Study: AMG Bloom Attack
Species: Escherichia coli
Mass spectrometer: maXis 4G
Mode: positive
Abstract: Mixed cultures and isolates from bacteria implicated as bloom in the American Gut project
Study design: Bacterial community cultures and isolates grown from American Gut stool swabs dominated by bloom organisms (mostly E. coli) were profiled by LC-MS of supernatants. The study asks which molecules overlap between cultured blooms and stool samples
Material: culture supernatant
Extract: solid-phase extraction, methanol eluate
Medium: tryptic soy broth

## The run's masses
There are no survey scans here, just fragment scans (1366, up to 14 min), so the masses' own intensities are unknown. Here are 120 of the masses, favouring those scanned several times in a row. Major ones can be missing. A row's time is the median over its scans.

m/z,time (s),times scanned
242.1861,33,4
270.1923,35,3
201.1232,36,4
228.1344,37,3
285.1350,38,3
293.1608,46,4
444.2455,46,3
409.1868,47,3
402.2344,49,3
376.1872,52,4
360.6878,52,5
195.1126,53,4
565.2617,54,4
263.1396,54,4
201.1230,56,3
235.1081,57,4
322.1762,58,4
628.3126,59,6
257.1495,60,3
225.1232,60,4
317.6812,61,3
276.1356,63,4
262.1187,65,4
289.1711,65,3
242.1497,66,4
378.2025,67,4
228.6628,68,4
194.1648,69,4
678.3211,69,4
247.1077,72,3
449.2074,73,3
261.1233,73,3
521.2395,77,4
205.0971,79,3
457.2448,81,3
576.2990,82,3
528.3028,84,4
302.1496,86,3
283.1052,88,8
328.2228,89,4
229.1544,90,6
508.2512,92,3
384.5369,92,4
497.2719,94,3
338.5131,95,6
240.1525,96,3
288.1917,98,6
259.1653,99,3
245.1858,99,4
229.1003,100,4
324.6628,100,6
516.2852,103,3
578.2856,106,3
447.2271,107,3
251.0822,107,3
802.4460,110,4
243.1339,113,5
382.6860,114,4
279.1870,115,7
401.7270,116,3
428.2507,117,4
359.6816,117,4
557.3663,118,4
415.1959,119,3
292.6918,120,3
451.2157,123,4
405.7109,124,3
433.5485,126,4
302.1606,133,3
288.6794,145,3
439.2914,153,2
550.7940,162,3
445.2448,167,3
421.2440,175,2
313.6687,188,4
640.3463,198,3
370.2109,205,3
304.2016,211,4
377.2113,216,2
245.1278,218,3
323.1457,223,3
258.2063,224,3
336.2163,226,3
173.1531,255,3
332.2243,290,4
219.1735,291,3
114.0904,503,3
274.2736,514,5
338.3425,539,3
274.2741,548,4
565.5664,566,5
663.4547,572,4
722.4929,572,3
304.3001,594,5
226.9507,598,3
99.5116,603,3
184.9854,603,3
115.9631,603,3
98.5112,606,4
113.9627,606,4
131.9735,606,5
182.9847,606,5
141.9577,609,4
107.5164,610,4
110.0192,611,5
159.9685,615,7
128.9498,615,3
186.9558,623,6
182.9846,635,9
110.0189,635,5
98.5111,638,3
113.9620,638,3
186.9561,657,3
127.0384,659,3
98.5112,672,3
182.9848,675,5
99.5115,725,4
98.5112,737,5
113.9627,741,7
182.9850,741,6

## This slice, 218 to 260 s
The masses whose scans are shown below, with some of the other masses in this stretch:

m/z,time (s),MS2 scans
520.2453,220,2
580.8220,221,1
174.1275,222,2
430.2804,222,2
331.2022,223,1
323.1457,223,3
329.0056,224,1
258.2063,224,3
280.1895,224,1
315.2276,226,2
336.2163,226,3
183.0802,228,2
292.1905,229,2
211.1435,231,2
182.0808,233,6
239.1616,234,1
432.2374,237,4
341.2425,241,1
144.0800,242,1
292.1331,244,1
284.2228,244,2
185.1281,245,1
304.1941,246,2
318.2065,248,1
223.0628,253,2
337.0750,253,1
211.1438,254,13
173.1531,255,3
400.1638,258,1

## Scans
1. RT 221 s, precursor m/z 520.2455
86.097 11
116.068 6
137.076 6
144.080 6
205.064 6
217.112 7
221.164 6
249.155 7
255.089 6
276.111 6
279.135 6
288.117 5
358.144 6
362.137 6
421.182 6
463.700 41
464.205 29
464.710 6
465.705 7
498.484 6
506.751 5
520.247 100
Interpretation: Small ions: 144.080 C10H10N+, 116.068 C5H10NO2+, 86.097 C5H12N+.

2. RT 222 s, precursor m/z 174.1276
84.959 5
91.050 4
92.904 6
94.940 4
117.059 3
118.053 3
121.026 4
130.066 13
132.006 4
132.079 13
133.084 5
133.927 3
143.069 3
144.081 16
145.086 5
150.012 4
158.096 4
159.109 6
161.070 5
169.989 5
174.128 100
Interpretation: Likely formula C12H15N ([M+H]+, ion C12H16N+).

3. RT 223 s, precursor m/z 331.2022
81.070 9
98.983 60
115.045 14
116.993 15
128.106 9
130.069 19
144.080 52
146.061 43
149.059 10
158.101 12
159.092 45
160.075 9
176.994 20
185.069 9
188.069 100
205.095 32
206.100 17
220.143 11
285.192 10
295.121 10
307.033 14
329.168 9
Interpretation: Likely Trp-C8:0, CCCCCCCC(=O)NC(Cc1c[nH]c2ccccc12)C(=O)O or a close isomer (C19H26N2O3, [M+H]+).
Fragment ions:
81.070 C6H9+
128.106 C7H14NO+
144.080 C10H10N+
146.061 C9H8NO+
149.059 C9H9O2+
159.092 C10H11N2+
160.075 C10H10NO+
185.069 C11H9N2O+
188.069 C11H10NO2+
205.095 C11H13N2O2+
285.192 C18H25N2O+
Structure candidates for C19H26N2O3 [M+H]+, most likely first:
31% Trp-C8:0, CCCCCCCC(=O)NC(Cc1c[nH]c2ccccc12)C(=O)O
4% 3-(1H-indol-3-yl)-2-(2-propylpentanoylamino)propanoic acid, CCCC(CCC)C(=O)NC(Cc1c[nH]c2ccccc12)C(=O)O
4% CCC(CC(=O)NC(Cc1c[nH]c2ccccc12)C(=O)O)C(C)C
4% 2-(2-ethylhexanoylamino)-3-(1H-indol-3-yl)propanoic acid, CCCCC(CC)C(=O)NC(Cc1c[nH]c2ccccc12)C(=O)O (in silico)
57% none of these

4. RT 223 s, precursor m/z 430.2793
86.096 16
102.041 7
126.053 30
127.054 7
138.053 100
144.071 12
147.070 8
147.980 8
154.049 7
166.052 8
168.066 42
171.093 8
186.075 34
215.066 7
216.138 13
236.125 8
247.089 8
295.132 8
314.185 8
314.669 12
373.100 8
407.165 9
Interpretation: Ion formula probably C22H40NO7+.
Fragment ions:
86.096 C5H12N+
126.053 C6H8NO2+
138.053 C7H8NO2+
154.049 C7H8NO3+
168.066 C8H10NO3+
186.075 C8H12NO4+
216.138 C14H18NO+
236.125 C13H18NO3+

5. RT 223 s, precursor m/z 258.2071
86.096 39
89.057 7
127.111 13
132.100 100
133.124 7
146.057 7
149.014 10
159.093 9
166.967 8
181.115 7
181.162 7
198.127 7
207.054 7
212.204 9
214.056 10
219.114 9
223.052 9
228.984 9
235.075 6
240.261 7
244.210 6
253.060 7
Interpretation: Likely formula C14H27NO3 ([M+H]+, ion C14H28NO3+). Likely class: Carboxylic acids and derivatives.
Fragment ions:
86.096 C5H12N+
127.111 C8H15O+
132.100 C6H14NO2+
Structure candidates for C14H27NO3 [M+H]+, most likely first:
6% Leu-C8:0, CCCCCCCC(=O)NC(CC(C)C)C(=O)O
5% 3-methyl-2-(octanoylamino)pentanoic acid, CCCCCCCC(=O)NC(C(=O)O)C(C)CC (in silico)
89% none of these

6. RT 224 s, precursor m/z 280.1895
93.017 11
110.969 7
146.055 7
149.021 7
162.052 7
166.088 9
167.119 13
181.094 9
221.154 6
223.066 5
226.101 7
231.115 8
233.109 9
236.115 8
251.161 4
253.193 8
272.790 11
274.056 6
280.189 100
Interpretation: Elutes with scan 5, and the two masses fit one molecule, C14H27NO3, as [M+H]+ there and [M+Na]+ here. That would make the ion C14H27NNaO3+.

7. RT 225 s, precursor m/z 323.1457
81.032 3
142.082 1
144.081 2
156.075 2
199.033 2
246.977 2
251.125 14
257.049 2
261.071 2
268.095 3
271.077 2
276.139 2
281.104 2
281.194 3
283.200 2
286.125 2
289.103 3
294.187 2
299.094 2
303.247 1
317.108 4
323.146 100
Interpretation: Ion formula probably C15H24NaO6+. Another ion of the same compound would help confirm this.

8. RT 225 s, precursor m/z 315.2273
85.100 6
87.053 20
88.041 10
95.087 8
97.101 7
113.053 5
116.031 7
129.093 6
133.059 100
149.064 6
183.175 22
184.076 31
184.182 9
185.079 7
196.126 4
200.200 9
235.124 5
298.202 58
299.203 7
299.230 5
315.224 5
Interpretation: Small ions: 97.101 C7H13+, 95.087 C7H11+, 85.100 C6H13+.

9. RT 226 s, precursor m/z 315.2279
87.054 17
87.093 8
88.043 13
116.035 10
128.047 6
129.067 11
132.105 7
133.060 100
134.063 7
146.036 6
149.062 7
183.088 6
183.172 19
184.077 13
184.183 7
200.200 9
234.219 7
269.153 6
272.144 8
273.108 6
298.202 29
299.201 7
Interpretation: Likely formula C16H30N2O4 ([M+H]+, ion C16H31N2O4+). Likely class: Carboxylic acids and derivatives.
Fragment ions:
87.054 C3H7N2O+
87.093 C4H11N2+
116.035 C4H6NO3+
128.047 C9H6N+
133.060 C4H9N2O3+
183.172 C12H23O+
200.200 C12H26NO+
298.202 C16H28NO4+

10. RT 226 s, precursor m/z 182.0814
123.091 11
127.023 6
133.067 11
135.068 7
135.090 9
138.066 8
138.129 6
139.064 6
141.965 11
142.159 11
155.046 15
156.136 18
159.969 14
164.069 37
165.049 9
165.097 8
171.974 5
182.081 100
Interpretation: Ion formula probably C9H12NO3+. Possibly formed in the source.

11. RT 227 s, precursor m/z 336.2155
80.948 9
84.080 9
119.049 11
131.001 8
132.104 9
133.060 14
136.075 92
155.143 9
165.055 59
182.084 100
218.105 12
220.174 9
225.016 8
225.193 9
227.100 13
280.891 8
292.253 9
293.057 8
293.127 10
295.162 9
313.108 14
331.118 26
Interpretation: Ion formula C19H30NO4+; adduct and structure open.

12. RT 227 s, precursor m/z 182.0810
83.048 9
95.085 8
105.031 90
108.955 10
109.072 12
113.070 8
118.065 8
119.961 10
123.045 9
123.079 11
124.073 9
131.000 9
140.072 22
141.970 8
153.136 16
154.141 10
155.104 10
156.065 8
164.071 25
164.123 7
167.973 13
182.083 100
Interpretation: Candidate ion formulas, none certain: C9H12NO3+ 0.83. The first would be C9H11NO3 as [M+H]+. If C9H12NO3+: fragments: 164.071 C9H10NO2+, 156.065 C7H10NO3+, 124.073 C7H10NO+, 123.079 C8H11O+, 123.045 C7H7O2+, 118.065 C8H8N+, 105.031 C7H5O+, 95.085 C7H11+, 83.048 C5H7O+.

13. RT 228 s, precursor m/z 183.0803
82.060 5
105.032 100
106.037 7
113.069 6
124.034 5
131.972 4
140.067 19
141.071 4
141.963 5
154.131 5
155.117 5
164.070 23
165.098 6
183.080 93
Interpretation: Likely formula C13H10O ([M+H]+, ion C13H11O+).
Fragment ions:
105.032 C7H5O+
183.080 C13H11O+ (precursor)
Structure candidates for C13H10O [M+H]+, most likely first:
43% Benzophenone, O=C(c1ccccc1)c1ccccc1
4% 2-(3-phenylpropa-1,2-dienyl)furan, C(=Cc1ccccc1)=Cc1ccco1
3% Atractylodin, CC=CC#CC#CC=Cc1ccco1
50% none of these

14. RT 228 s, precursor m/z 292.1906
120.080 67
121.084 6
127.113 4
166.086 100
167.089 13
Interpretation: Tentatively Phe-C8:0, CCCCCCCC(=O)NC(Cc1ccccc1)C(=O)O (C17H25NO3, [M+H]+). Likely class: Carboxylic acids and derivatives.
Fragment ions:
120.080 C8H10N+
127.113 C8H15O+
166.086 C9H12NO2+
Structure candidates for C17H25NO3 [M+H]+, most likely first:
54% Phe-C8:0, CCCCCCCC(=O)NC(Cc1ccccc1)C(=O)O
46% none of these

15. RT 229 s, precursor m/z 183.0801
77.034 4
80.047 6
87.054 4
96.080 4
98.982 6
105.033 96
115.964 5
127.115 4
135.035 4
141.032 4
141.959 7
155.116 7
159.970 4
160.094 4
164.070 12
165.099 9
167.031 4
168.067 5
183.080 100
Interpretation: Tentatively Benzophenone, O=C(c1ccccc1)c1ccccc1 (C13H10O, [M+H]+). Likely class: Benzene and substituted derivatives.
Fragment ions:
105.033 C7H5O+
183.080 C13H11O+ (precursor)
Structure candidates for C13H10O [M+H]+, most likely first:
57% Benzophenone, O=C(c1ccccc1)c1ccccc1
43% none of these

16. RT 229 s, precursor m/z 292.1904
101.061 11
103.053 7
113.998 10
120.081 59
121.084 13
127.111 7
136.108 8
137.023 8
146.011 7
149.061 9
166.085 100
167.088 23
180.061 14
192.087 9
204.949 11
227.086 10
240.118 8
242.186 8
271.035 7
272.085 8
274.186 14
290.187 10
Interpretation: Likely Phe-C8:0, CCCCCCCC(=O)NC(Cc1ccccc1)C(=O)O or a close isomer (C17H25NO3, [M+H]+).
Fragment ions:
101.061 C5H9O2+
103.053 C8H7+
120.081 C8H10N+
127.111 C8H15O+
137.023 C7H5O3+
166.085 C9H12NO2+
Structure candidates for C17H25NO3 [M+H]+, most likely first:
41% Phe-C8:0, CCCCCCCC(=O)NC(Cc1ccccc1)C(=O)O
8% 2-[(3-ethyl-4-methylpentanoyl)amino]-3-phenylpropanoic acid, CCC(CC(=O)NC(Cc1ccccc1)C(=O)O)C(C)C
6% 2-(5,5-dimethylhexanoylamino)-3-phenylpropanoic acid, CC(C)(C)CCCC(=O)NC(Cc1ccccc1)C(=O)O
3% 3-phenyl-2-(3,4,4-trimethylpentanoylamino)propanoic acid, CC(CC(=O)NC(Cc1ccccc1)C(=O)O)C(C)(C)C
42% none of these

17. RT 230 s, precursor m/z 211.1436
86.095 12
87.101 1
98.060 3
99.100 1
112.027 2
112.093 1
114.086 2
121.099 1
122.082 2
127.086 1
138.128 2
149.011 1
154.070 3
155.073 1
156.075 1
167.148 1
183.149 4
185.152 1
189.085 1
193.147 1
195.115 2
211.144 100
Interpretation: Tentatively Cyclo(proline-leucine), CC(C)CC1NC(=O)C2CCCN2C1=O or a related isomer (C11H18N2O2, [M+H]+). Likely class: Carboxylic acids and derivatives.
Fragment ions:
86.095 C5H12N+
98.060 C5H8NO+
121.099 C9H13+
127.086 C6H11N2O+
138.128 C9H16N+
183.149 C10H19N2O+
211.144 C11H19N2O2+ (precursor)

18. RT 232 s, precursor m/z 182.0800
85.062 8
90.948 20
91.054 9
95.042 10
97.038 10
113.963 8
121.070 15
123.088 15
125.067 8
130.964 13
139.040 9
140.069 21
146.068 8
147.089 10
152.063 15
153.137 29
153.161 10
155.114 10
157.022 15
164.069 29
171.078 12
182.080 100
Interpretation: Ion formula probably C9H12NO3+. This scan alone may not settle the call.

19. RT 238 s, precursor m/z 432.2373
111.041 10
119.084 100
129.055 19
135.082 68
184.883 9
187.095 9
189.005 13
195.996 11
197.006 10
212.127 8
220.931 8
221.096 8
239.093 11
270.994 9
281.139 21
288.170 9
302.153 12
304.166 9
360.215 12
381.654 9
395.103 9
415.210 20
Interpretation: Ion formula C24H34NO6+; adduct and structure open. This scan alone may not settle the call.
Fragment ions:
119.084 C9H11+
129.055 C6H9O3+
187.095 C9H15O4+
197.006 C8H5O6+
212.127 C11H18NO3+
221.096 C16H13O+
302.153 C21H20NO+
360.215 C21H30NO4+
415.210 C24H31O6+

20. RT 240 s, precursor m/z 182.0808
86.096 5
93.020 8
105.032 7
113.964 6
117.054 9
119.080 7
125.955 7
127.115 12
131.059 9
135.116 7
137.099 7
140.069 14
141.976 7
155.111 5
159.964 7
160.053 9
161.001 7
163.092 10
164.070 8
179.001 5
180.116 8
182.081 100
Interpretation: Ion formula probably C9H12NO3+.

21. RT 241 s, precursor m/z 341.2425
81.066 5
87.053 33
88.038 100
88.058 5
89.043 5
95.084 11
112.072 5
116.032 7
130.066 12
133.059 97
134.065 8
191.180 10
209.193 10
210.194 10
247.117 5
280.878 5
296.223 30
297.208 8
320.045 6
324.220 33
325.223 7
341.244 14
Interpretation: Likely formula C18H32N2O4 ([M+H]+, ion C18H33N2O4+). Likely class: Carboxylic acids and derivatives.
Fragment ions:
87.053 C3H7N2O+
88.038 C3H6NO2+
95.084 C7H11+
116.032 C4H6NO3+
130.066 C9H8N+
133.059 C4H9N2O3+
191.180 C14H23+
296.223 C17H30NO3+
341.244 C18H33N2O4+ (precursor)

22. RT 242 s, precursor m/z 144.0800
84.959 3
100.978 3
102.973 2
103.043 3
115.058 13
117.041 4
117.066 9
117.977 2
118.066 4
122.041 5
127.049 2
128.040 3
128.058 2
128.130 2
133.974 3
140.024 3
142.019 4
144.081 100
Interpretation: Ion formula C10H10N+; adduct and structure open. This scan alone may not settle the call.

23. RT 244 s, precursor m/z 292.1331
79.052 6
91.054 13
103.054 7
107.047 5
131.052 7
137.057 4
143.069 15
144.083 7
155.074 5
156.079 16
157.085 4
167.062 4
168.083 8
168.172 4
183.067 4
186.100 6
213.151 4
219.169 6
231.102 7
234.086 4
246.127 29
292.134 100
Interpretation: Likely formula C19H17NO2 ([M+H]+, ion C19H18NO2+).

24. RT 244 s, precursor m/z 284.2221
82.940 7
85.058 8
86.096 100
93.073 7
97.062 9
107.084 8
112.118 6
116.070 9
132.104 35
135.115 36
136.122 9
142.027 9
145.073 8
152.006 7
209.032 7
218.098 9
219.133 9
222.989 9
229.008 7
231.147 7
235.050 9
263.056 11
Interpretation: Likely formula C16H29NO3 ([M+H]+, ion C16H30NO3+). Likely class: Carboxylic acids and derivatives.
Fragment ions:
86.096 C5H12N+
107.084 C8H11+
116.070 C5H10NO2+
135.115 C10H15+

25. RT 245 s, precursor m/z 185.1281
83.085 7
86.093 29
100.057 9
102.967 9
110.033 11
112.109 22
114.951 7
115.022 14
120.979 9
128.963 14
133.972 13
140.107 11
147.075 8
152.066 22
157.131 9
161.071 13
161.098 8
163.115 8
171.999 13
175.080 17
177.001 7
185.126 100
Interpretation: Ion formula probably C9H17N2O2+. This scan alone may not settle the call. Some main peaks are unassigned, so the spectrum may be mixed.

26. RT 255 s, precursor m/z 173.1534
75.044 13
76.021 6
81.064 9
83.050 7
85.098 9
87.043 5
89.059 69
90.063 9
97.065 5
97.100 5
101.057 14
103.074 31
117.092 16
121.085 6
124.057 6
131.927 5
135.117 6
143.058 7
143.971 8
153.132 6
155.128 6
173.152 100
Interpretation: Likely formula C10H20O2 ([M+H]+, ion C10H21O2+). This scan alone may not settle the call.
Fragment ions:
75.044 C3H7O2+
83.050 C5H7O+
87.043 C4H7O2+
97.100 C7H13+
103.074 C5H11O2+
117.092 C6H13O2+
173.152 C10H21O2+ (precursor)
Structure candidates for C10H20O2 [M+H]+, most likely first:
29% Methyl nonanoate, CCCCCCCCC(=O)OC
15% Capric acid, CCCCCCCCCC(=O)O
56% none of these

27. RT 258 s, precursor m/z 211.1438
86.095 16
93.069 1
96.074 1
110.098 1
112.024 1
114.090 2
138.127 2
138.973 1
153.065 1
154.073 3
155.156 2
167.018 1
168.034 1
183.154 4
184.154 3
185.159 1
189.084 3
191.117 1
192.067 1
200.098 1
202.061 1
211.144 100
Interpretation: Ion formula probably C11H19N2O2+.
Fragment ions:
86.095 C5H12N+
93.069 C7H9+
114.090 C6H12NO+
138.127 C9H16N+
153.065 C7H9N2O2+
211.144 C11H19N2O2+ (precursor)
Structure candidates for C11H18N2O2 [M+H]+, most likely first:
20% Cyclo(proline-leucine), CC(C)CC1NC(=O)C2CCCN2C1=O
11% CCCCC1NC(=O)C2CCCN2C1=O
69% none of these

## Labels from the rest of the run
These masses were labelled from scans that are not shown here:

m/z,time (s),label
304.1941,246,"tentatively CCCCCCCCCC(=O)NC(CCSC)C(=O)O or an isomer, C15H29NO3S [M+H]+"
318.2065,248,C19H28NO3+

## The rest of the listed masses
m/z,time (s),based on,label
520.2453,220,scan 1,unknown
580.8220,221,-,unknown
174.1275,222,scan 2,probably C12H15N [M+H]+
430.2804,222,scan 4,tentatively C22H40NO7+
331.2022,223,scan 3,"likely Trp-C8:0 or an isomer, C19H26N2O3 [M+H]+"
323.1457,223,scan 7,tentatively C15H24NaO6+
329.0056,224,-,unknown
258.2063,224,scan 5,probably C14H27NO3 [M+H]+
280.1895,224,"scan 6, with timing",probably [M+Na]+ of the molecule that gives 258.2063 (C14H27NO3)
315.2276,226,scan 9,probably C16H30N2O4 [M+H]+
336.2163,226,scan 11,probably C19H30NO4+
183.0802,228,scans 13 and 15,"tentatively Benzophenone, C13H10O [M+H]+, usually a lab contaminant"
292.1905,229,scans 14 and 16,"likely Phe-C8:0 or an isomer, C17H25NO3 [M+H]+"
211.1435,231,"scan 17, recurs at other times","tentatively Cyclo(proline-leucine) or an isomer, C11H18N2O2 [M+H]+ (perhaps background, or a peak's tail)"
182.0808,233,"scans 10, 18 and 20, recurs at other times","tentatively C9H12NO3+ (perhaps background, or a peak's tail)"
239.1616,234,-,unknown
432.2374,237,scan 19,probably C24H34NO6+
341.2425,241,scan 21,probably C18H32N2O4 [M+H]+
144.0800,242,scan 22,probably C10H10N+
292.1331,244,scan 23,probably C19H17NO2 [M+H]+
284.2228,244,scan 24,probably C16H29NO3 [M+H]+
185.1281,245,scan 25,tentatively C9H17N2O2+ (the spectrum may be mixed)
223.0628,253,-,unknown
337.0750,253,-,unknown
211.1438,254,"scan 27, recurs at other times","tentatively C11H19N2O2+ (perhaps background, or a peak's tail)"
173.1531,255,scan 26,probably C10H20O2 [M+H]+
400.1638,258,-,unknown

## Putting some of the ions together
- At 224 s, 2 masses probably come from one molecule, C14H27NO3: 258.2063 [M+H]+ and 280.1895 [M+Na]+.